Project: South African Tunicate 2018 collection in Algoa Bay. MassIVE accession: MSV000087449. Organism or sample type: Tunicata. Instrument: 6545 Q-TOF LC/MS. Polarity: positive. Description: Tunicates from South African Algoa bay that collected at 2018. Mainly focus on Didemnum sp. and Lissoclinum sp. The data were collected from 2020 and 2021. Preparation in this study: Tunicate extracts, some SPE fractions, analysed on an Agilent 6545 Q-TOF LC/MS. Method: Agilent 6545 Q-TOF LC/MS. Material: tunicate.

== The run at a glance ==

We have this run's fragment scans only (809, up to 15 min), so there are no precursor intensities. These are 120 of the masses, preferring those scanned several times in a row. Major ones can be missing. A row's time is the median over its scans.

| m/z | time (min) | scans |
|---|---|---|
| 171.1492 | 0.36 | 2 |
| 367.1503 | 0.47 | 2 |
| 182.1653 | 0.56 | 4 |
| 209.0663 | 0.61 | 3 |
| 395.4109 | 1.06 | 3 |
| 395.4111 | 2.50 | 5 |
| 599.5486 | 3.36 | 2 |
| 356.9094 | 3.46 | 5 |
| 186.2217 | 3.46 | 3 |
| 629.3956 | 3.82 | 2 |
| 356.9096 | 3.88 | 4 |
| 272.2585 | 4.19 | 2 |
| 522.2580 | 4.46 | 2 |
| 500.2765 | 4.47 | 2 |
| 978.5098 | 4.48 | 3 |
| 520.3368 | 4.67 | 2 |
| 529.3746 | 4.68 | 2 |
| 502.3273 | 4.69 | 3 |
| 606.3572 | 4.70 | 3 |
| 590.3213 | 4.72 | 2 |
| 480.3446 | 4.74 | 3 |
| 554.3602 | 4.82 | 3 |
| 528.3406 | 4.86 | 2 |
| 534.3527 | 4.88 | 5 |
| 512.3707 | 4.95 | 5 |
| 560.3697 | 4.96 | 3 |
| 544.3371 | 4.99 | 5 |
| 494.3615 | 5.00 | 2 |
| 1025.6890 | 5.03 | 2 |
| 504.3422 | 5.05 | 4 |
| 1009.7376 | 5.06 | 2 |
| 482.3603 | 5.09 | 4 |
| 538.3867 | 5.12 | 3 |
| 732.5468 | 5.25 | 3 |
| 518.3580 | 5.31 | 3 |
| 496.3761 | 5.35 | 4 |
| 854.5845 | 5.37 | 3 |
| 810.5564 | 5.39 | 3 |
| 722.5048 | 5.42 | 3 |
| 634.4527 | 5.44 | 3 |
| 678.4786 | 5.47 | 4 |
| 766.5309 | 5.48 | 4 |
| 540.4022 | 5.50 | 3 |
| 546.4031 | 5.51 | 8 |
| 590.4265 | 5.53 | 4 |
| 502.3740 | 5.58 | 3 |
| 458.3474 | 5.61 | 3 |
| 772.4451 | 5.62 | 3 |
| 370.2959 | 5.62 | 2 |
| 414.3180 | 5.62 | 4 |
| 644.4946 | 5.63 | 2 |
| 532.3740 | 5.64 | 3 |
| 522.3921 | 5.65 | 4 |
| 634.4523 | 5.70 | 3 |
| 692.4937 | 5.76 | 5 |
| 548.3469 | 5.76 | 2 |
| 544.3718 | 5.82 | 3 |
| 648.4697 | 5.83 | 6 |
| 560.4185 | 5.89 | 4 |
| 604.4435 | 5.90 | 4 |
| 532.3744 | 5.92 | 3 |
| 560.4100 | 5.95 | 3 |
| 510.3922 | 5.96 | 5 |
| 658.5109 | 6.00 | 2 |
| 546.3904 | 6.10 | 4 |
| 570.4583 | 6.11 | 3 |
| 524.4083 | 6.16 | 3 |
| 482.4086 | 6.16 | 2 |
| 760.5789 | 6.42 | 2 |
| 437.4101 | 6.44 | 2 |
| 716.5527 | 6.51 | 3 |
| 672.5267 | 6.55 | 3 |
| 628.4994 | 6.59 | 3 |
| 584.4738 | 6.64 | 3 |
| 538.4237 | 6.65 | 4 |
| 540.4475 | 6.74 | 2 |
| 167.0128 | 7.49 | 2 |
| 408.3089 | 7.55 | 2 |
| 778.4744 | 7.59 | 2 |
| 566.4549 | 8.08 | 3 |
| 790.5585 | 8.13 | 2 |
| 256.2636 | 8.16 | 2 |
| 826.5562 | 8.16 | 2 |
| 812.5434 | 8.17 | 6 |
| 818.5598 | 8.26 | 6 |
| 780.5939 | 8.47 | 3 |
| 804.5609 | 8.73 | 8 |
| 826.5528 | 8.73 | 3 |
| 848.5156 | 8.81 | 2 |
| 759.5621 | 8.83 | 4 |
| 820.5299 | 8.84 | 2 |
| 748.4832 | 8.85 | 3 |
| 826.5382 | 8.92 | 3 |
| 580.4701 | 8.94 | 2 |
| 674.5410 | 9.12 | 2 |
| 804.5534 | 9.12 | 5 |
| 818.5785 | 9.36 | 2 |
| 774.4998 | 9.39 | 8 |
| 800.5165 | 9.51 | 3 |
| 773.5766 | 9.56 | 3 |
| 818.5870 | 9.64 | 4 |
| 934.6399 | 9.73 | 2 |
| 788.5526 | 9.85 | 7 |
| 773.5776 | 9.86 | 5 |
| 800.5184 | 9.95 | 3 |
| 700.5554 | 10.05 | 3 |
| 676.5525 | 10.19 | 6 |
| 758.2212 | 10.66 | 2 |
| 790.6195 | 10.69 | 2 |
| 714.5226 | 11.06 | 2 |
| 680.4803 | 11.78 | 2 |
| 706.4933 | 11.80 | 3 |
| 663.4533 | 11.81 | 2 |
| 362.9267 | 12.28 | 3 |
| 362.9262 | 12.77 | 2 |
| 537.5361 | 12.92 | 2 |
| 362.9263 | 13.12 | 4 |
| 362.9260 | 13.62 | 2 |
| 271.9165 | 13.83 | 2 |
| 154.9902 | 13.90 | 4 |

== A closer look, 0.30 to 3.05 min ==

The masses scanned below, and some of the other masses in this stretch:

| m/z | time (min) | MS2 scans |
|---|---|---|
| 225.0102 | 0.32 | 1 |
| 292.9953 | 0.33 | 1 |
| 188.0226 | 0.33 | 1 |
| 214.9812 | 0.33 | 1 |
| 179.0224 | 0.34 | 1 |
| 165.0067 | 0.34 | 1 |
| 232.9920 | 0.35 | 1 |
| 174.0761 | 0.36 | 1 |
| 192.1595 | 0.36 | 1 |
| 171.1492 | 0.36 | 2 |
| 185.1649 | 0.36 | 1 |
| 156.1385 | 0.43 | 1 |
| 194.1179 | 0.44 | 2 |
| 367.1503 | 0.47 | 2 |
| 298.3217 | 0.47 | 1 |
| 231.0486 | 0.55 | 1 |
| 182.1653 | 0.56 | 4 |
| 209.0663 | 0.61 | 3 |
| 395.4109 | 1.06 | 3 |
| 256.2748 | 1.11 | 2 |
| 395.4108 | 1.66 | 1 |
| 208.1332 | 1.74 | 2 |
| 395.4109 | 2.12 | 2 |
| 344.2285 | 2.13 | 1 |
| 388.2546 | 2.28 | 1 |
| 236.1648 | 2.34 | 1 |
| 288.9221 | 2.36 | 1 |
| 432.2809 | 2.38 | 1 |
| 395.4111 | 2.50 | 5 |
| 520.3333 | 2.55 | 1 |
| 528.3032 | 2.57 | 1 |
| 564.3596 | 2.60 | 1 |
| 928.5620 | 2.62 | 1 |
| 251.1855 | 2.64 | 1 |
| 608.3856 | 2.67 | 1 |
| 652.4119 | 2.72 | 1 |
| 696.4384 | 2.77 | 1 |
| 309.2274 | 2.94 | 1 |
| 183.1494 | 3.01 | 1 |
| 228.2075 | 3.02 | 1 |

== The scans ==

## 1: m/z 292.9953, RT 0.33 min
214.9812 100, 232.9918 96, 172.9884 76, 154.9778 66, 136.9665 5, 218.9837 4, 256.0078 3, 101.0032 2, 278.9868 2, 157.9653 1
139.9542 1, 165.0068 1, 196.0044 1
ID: Ion formula probably C8H11KN2NaO4S+. Another ion of the same compound would help confirm this.

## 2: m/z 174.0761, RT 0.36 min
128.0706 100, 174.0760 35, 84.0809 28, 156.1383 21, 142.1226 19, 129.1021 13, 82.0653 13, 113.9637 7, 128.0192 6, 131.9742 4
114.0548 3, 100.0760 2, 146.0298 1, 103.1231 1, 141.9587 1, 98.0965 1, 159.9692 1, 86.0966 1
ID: Likely formula C7H11NO4 ([M+H]+, ion C7H12NO4+). Class: Carboxylic acids and derivatives.
Fragment ions: m/z 174.0760 C7H12NO4+ precursor | m/z 128.0706 C6H10NO2+ loss of CH2O2 | m/z 84.0809 C5H10N+ loss of C2H2O4 | m/z 82.0653 C5H8N+ loss of C2H4O4

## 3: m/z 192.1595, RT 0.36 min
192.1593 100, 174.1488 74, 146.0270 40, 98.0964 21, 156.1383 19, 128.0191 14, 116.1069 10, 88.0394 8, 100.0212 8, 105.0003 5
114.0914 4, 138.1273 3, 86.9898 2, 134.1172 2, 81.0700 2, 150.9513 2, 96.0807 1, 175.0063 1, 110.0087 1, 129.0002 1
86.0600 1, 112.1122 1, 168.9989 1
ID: Tentatively Triisopropanolamine, CC(O)CN(CC(C)O)CC(C)O (C9H21NO3, [M+H]+). Class: Organonitrogen compounds.
Candidates for C9H21NO3 [M+H]+, with the chance of each: 0.64 Triisopropanolamine, CC(O)CN(CC(C)O)CC(C)O | 0.05 1-[2-hydroxypropan-2-yl(1-hydroxypropyl)amino]propan-1-ol, CCC(O)N(C(O)CC)C(C)(C)O | 0.31 something else
Fragment ions: m/z 192.1593 C9H22NO3+ precursor | m/z 174.1488 C9H20NO2+ loss of H2O | m/z 156.1383 C9H18NO+ loss of 2 H2O | m/z 116.1069 C6H14NO+ loss of C3H8O2 | m/z 114.0914 C6H12NO+ | m/z 98.0964 C6H12N+ | m/z 88.0394 C3H6NO2+

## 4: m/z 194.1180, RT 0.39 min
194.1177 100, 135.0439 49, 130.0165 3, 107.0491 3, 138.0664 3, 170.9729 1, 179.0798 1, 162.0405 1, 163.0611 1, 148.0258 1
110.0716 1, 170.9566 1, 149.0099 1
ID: Ion formula C11H16NO2+; adduct and structure open.
Fragment ions: m/z 194.1177 C11H16NO2+ precursor | m/z 135.0439 C8H7O2+ loss of C3H9N | m/z 107.0491 C7H7O+ loss of C4H9NO

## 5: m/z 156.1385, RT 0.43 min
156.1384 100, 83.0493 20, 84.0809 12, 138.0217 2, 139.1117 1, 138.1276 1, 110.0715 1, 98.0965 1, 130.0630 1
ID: Tentatively Triacetonamine, CC1(C)CC(=O)CC(C)(C)N1 (C9H17NO, [M+H]+).
Candidates for C9H17NO [M+H]+, with the chance of each: 0.64 Triacetonamine, CC1(C)CC(=O)CC(C)(C)N1 | 0.07 8-amino-2-methyloct-2-en-4-one, CC(C)=CC(=O)CCCCN | 0.29 something else
Fragment ions: m/z 156.1384 C9H18NO+ precursor | m/z 139.1117 C9H15O+ loss of NH3 | m/z 138.1276 C9H16N+ loss of H2O | m/z 84.0809 C5H10N+ loss of C4H8O | m/z 83.0493 C5H7O+ loss of C4H11N

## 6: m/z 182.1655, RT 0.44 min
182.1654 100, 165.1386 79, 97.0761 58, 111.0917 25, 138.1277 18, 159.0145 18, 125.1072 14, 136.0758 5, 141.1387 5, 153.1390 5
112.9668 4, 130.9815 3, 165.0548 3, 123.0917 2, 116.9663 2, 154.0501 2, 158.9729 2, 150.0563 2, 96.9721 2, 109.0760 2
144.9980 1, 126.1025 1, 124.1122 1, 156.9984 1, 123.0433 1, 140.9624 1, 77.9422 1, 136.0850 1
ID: Likely formula C10H19N3 ([M+H]+, ion C10H20N3+).
Fragment ions: m/z 182.1654 C10H20N3+ precursor | m/z 165.1386 C10H17N2+ loss of NH3 | m/z 153.1390 C9H17N2+ loss of CH3N | m/z 141.1387 C8H17N2+ loss of C2H3N | m/z 138.1277 C9H16N+ loss of CH4N2 | m/z 125.1072 C7H13N2+ loss of C3H7N | m/z 111.0917 C6H11N2+ loss of C4H9N | m/z 97.0761 C5H9N2+ loss of C5H11N

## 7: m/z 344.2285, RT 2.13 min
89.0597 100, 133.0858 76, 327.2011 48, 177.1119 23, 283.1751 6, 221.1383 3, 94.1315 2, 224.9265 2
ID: Best structure, with high confidence: heptaethylene glycol, OCCOCCOCCOCCOCCOCCOCCO (C14H30O8, [M+NH4]+). Class: Organooxygen compounds.
Candidates for C14H30O8 [M+NH4]+, with the chance of each: 0.96 heptaethylene glycol, OCCOCCOCCOCCOCCOCCOCCO | 0.04 something else
Fragment ions: m/z 327.2011 C14H31O8+ loss of NH3 | m/z 283.1751 C12H27O7+ loss of C2H7NO | m/z 177.1119 C8H17O4+ | m/z 133.0858 C6H13O3+ | m/z 89.0597 C4H9O2+

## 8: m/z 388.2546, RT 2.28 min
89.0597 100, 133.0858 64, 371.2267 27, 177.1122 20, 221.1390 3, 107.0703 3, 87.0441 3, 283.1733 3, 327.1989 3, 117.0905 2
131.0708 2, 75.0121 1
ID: Best structure, with high confidence: Octaethylene glycol, OCCOCCOCCOCCOCCOCCOCCOCCO (C16H34O9, [M+NH4]+). Class: Organooxygen compounds.
Candidates for C16H34O9 [M+NH4]+, with the chance of each: 0.91 Octaethylene glycol, OCCOCCOCCOCCOCCOCCOCCOCCO | 0.09 something else
Fragment ions: m/z 371.2267 C16H35O9+ loss of NH3 | m/z 177.1122 C8H17O4+ | m/z 133.0858 C6H13O3+ | m/z 89.0597 C4H9O2+

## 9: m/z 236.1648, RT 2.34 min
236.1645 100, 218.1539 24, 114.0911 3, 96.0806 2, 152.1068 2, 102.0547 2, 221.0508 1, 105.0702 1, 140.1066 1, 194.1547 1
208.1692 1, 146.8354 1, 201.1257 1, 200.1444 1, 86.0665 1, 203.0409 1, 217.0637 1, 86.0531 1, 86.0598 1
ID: Likely formula C14H21NO2 ([M+H]+, ion C14H22NO2+).
Fragment ions: m/z 236.1645 C14H22NO2+ precursor | m/z 218.1539 C14H20NO+ loss of H2O | m/z 208.1692 C13H22NO+ loss of CO | m/z 194.1547 C12H20NO+ loss of C2H2O | m/z 152.1068 C9H14NO+ loss of C5H8O | m/z 140.1066 C8H14NO+ loss of C6H8O | m/z 114.0911 C6H12NO+ | m/z 105.0702 C8H9+ | m/z 102.0547 C4H8NO2+ | m/z 96.0806 C6H10N+

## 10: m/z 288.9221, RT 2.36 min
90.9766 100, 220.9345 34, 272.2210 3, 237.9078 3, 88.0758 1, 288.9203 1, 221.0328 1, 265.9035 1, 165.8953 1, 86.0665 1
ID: Likely inorganic or metal-containing ion.

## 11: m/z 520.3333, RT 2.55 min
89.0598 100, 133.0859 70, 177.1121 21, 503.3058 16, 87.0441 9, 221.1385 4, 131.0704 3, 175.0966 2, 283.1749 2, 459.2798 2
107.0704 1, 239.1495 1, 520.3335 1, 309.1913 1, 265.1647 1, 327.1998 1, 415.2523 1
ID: undecaethylene glycol, C22H46O12, [M+NH4]+, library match (level 2). SMILES OCCOCCOCCOCCOCCOCCOCCOCCOCCOCCOCCO.
Fragment ions: m/z 520.3335 C22H50NO12+ precursor | m/z 503.3058 C22H47O12+ loss of NH3 | m/z 221.1385 C10H21O5+ | m/z 177.1121 C8H17O4+ | m/z 175.0966 C8H15O4+ | m/z 133.0859 C6H13O3+ | m/z 131.0704 C6H11O3+ | m/z 89.0598 C4H9O2+ | m/z 87.0441 C4H7O2+

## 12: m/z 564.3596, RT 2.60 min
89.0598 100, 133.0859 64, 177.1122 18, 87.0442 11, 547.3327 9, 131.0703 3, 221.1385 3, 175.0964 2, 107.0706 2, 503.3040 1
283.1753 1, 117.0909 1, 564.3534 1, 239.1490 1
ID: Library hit: dodecaethylene glycol; C24H50O13; [M+NH4]+; OCCOCCOCCOCCOCCOCCOCCOCCOCCOCCOCCOCCO.
Fragment ions: m/z 564.3534 C24H54NO13+ precursor | m/z 547.3327 C24H51O13+ loss of NH3 | m/z 503.3040 C22H47O12+ loss of C2H7NO | m/z 221.1385 C10H21O5+ | m/z 177.1122 C8H17O4+ | m/z 175.0964 C8H15O4+ | m/z 133.0859 C6H13O3+ | m/z 131.0703 C6H11O3+ | m/z 117.0909 C6H13O2+ | m/z 89.0598 C4H9O2+ | m/z 87.0442 C4H7O2+

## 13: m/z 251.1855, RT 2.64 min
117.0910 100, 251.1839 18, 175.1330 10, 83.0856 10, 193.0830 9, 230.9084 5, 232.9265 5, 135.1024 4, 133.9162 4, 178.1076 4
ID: Likely formula C12H26O5 ([M+H]+, ion C12H27O5+). Class: Organooxygen compounds.
Candidates for C12H26O5 [M+H]+, with the chance of each: 0.29 CC(O)COCC(C)OC(C)COCC(C)O | 0.18 Tetrapropylene glycol, CC(O)COC(C)COC(C)COC(C)CO | 0.17 CC(O)COC(C)COCC(C)OCC(C)O | 0.09 1-[2-[2-(2-hydroxypropoxy)propoxy]propoxy]propan-2-ol, CC(O)COCC(C)OCC(C)OCC(C)O | 0.09 3-[3-[3-(3-hydroxypropoxy)propoxy]propoxy]propan-1-ol, OCCCOCCCOCCCOCCCO | 0.18 something else
Fragment ions: m/z 251.1839 C12H27O5+ precursor | m/z 175.1330 C9H19O3+ loss of C3H8O2 | m/z 135.1024 C6H15O3+ | m/z 117.0910 C6H13O2+ | m/z 83.0856 C6H11+

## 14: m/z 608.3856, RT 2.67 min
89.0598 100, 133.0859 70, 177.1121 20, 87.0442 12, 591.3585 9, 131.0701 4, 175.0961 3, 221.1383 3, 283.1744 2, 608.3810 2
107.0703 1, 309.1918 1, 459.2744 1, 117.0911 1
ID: Formula C26H54O14, ion [M+NH4]+. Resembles HO-PEG13-OH (OCCOCCOCCOCCOCCOCCOCCOCCOCCOCCOCCOCCOCCO) but not peak for peak; possibly an isomer.
Fragment ions: m/z 608.3810 C26H58NO14+ precursor | m/z 309.1918 C14H29O7+ | m/z 221.1383 C10H21O5+ | m/z 177.1121 C8H17O4+ | m/z 133.0859 C6H13O3+ | m/z 117.0911 C6H13O2+ | m/z 89.0598 C4H9O2+ | m/z 87.0442 C4H7O2+

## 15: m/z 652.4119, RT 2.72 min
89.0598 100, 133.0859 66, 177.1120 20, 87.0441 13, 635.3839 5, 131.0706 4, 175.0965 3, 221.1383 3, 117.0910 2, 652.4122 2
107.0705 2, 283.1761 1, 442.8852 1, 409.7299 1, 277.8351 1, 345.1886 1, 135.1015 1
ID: C28H58O15, [M+NH4]+: HO-PEG14-OH or an isomer (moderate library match). OCCOCCOCCOCCOCCOCCOCCOCCOCCOCCOCCOCCOCCOCCO.
Fragment ions: m/z 652.4122 C28H62NO15+ precursor | m/z 221.1383 C10H21O5+ | m/z 177.1120 C8H17O4+ | m/z 175.0965 C8H15O4+ | m/z 135.1015 C6H15O3+ | m/z 133.0859 C6H13O3+ | m/z 131.0706 C6H11O3+ | m/z 117.0910 C6H13O2+ | m/z 89.0598 C4H9O2+ | m/z 87.0441 C4H7O2+

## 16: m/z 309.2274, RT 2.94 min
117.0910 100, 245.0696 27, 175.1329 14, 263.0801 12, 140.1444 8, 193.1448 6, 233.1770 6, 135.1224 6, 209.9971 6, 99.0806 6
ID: Likely formula C15H32O6 ([M+H]+, ion C15H33O6+). Class: Organooxygen compounds. This scan alone may not settle the call.
Candidates for C15H32O6 [M+H]+, with the chance of each: 0.26 PPG (5), CC(O)COC(C)COC(C)COC(C)COC(C)CO | 0.05 OCCCOCCCOCCCOCCCOCCCO | 0.04 CC(O)COCC(C)OC(C)COCC(C)OC(C)CO | 0.65 something else
Fragment ions: m/z 175.1329 C9H19O3+ | m/z 117.0910 C6H13O2+ | m/z 99.0806 C6H11O+

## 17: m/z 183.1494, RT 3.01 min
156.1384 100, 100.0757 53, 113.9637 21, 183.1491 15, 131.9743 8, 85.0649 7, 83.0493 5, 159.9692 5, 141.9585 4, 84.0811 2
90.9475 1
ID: Likely formula C10H18N2O ([M+H]+, ion C10H19N2O+).
Fragment ions: m/z 183.1491 C10H19N2O+ precursor | m/z 156.1384 C9H18NO+ loss of HCN | m/z 100.0757 C5H10NO+ loss of C5H9N | m/z 85.0649 C5H9O+ loss of C5H10N2 | m/z 83.0493 C5H7O+

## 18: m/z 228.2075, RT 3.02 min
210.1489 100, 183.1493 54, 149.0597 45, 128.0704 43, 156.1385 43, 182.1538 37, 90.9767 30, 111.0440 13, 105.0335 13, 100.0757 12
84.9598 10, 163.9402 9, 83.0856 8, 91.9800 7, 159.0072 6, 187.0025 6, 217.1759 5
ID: Ion formula probably C12H26N3O+. The call may need more than this one scan.

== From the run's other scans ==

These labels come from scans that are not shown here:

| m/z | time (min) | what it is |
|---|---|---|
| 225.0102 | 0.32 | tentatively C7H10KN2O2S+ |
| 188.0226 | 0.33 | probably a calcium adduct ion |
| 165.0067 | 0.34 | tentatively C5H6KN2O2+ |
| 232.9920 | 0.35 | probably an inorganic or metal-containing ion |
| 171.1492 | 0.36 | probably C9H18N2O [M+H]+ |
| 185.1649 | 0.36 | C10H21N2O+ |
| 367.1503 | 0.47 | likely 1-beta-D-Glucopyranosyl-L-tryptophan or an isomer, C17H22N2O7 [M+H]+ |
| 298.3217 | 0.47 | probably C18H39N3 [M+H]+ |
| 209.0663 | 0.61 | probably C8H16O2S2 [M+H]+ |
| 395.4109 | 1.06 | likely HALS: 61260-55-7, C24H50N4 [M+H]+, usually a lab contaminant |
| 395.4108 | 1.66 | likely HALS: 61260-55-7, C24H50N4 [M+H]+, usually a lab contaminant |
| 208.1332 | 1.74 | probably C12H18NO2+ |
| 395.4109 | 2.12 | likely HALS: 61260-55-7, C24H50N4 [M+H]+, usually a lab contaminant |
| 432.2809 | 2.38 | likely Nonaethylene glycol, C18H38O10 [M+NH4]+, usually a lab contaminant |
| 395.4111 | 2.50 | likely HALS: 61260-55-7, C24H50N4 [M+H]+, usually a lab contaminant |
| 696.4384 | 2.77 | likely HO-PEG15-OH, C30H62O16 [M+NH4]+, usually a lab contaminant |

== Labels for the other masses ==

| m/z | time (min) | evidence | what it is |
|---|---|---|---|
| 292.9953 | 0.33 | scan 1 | tentatively C8H11KN2NaO4S+ |
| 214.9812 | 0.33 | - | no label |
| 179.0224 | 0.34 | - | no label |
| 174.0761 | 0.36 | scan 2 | probably C7H11NO4 [M+H]+ |
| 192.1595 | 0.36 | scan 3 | tentatively Triisopropanolamine, C9H21NO3 [M+H]+, usually a lab contaminant |
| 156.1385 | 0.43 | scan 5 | tentatively Triacetonamine, C9H17NO [M+H]+, usually a lab contaminant |
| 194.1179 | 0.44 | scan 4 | C11H16NO2+ |
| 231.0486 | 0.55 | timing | probably [M+Na]+ of the molecule that gives 209.0663 (C8H16O2S2) |
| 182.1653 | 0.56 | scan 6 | probably C10H19N3 [M+H]+ |
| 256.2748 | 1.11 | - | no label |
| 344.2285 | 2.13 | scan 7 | heptaethylene glycol, C14H30O8 [M+NH4]+, usually a lab contaminant |
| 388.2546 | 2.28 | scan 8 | Octaethylene glycol, C16H34O9 [M+NH4]+, usually a lab contaminant |
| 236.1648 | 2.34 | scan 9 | probably C14H21NO2 [M+H]+ |
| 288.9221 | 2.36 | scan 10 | probably an inorganic or metal-containing ion |
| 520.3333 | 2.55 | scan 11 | putatively undecaethylene glycol, C22H46O12 [M+NH4]+, usually a lab contaminant |
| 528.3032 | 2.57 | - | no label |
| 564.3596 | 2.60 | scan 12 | putatively dodecaethylene glycol, C24H50O13 [M+NH4]+, usually a lab contaminant |
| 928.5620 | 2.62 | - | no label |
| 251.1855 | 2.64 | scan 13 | probably C12H26O5 [M+H]+ |
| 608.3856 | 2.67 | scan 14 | tentatively HO-PEG13-OH or an isomer, C26H54O14 [M+NH4]+, usually a lab contaminant |
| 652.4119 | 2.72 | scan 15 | tentatively HO-PEG14-OH or an isomer, C28H58O15 [M+NH4]+, usually a lab contaminant |
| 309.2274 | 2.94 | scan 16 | probably C15H32O6 [M+H]+ |
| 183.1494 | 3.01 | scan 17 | probably C10H18N2O [M+H]+ |
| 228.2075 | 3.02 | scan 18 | tentatively C12H26N3O+ |

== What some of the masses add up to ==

- At 0.61 min, 2 masses probably come from one molecule, C8H16O2S2: 209.0663 [M+H]+ and 231.0486 [M+Na]+.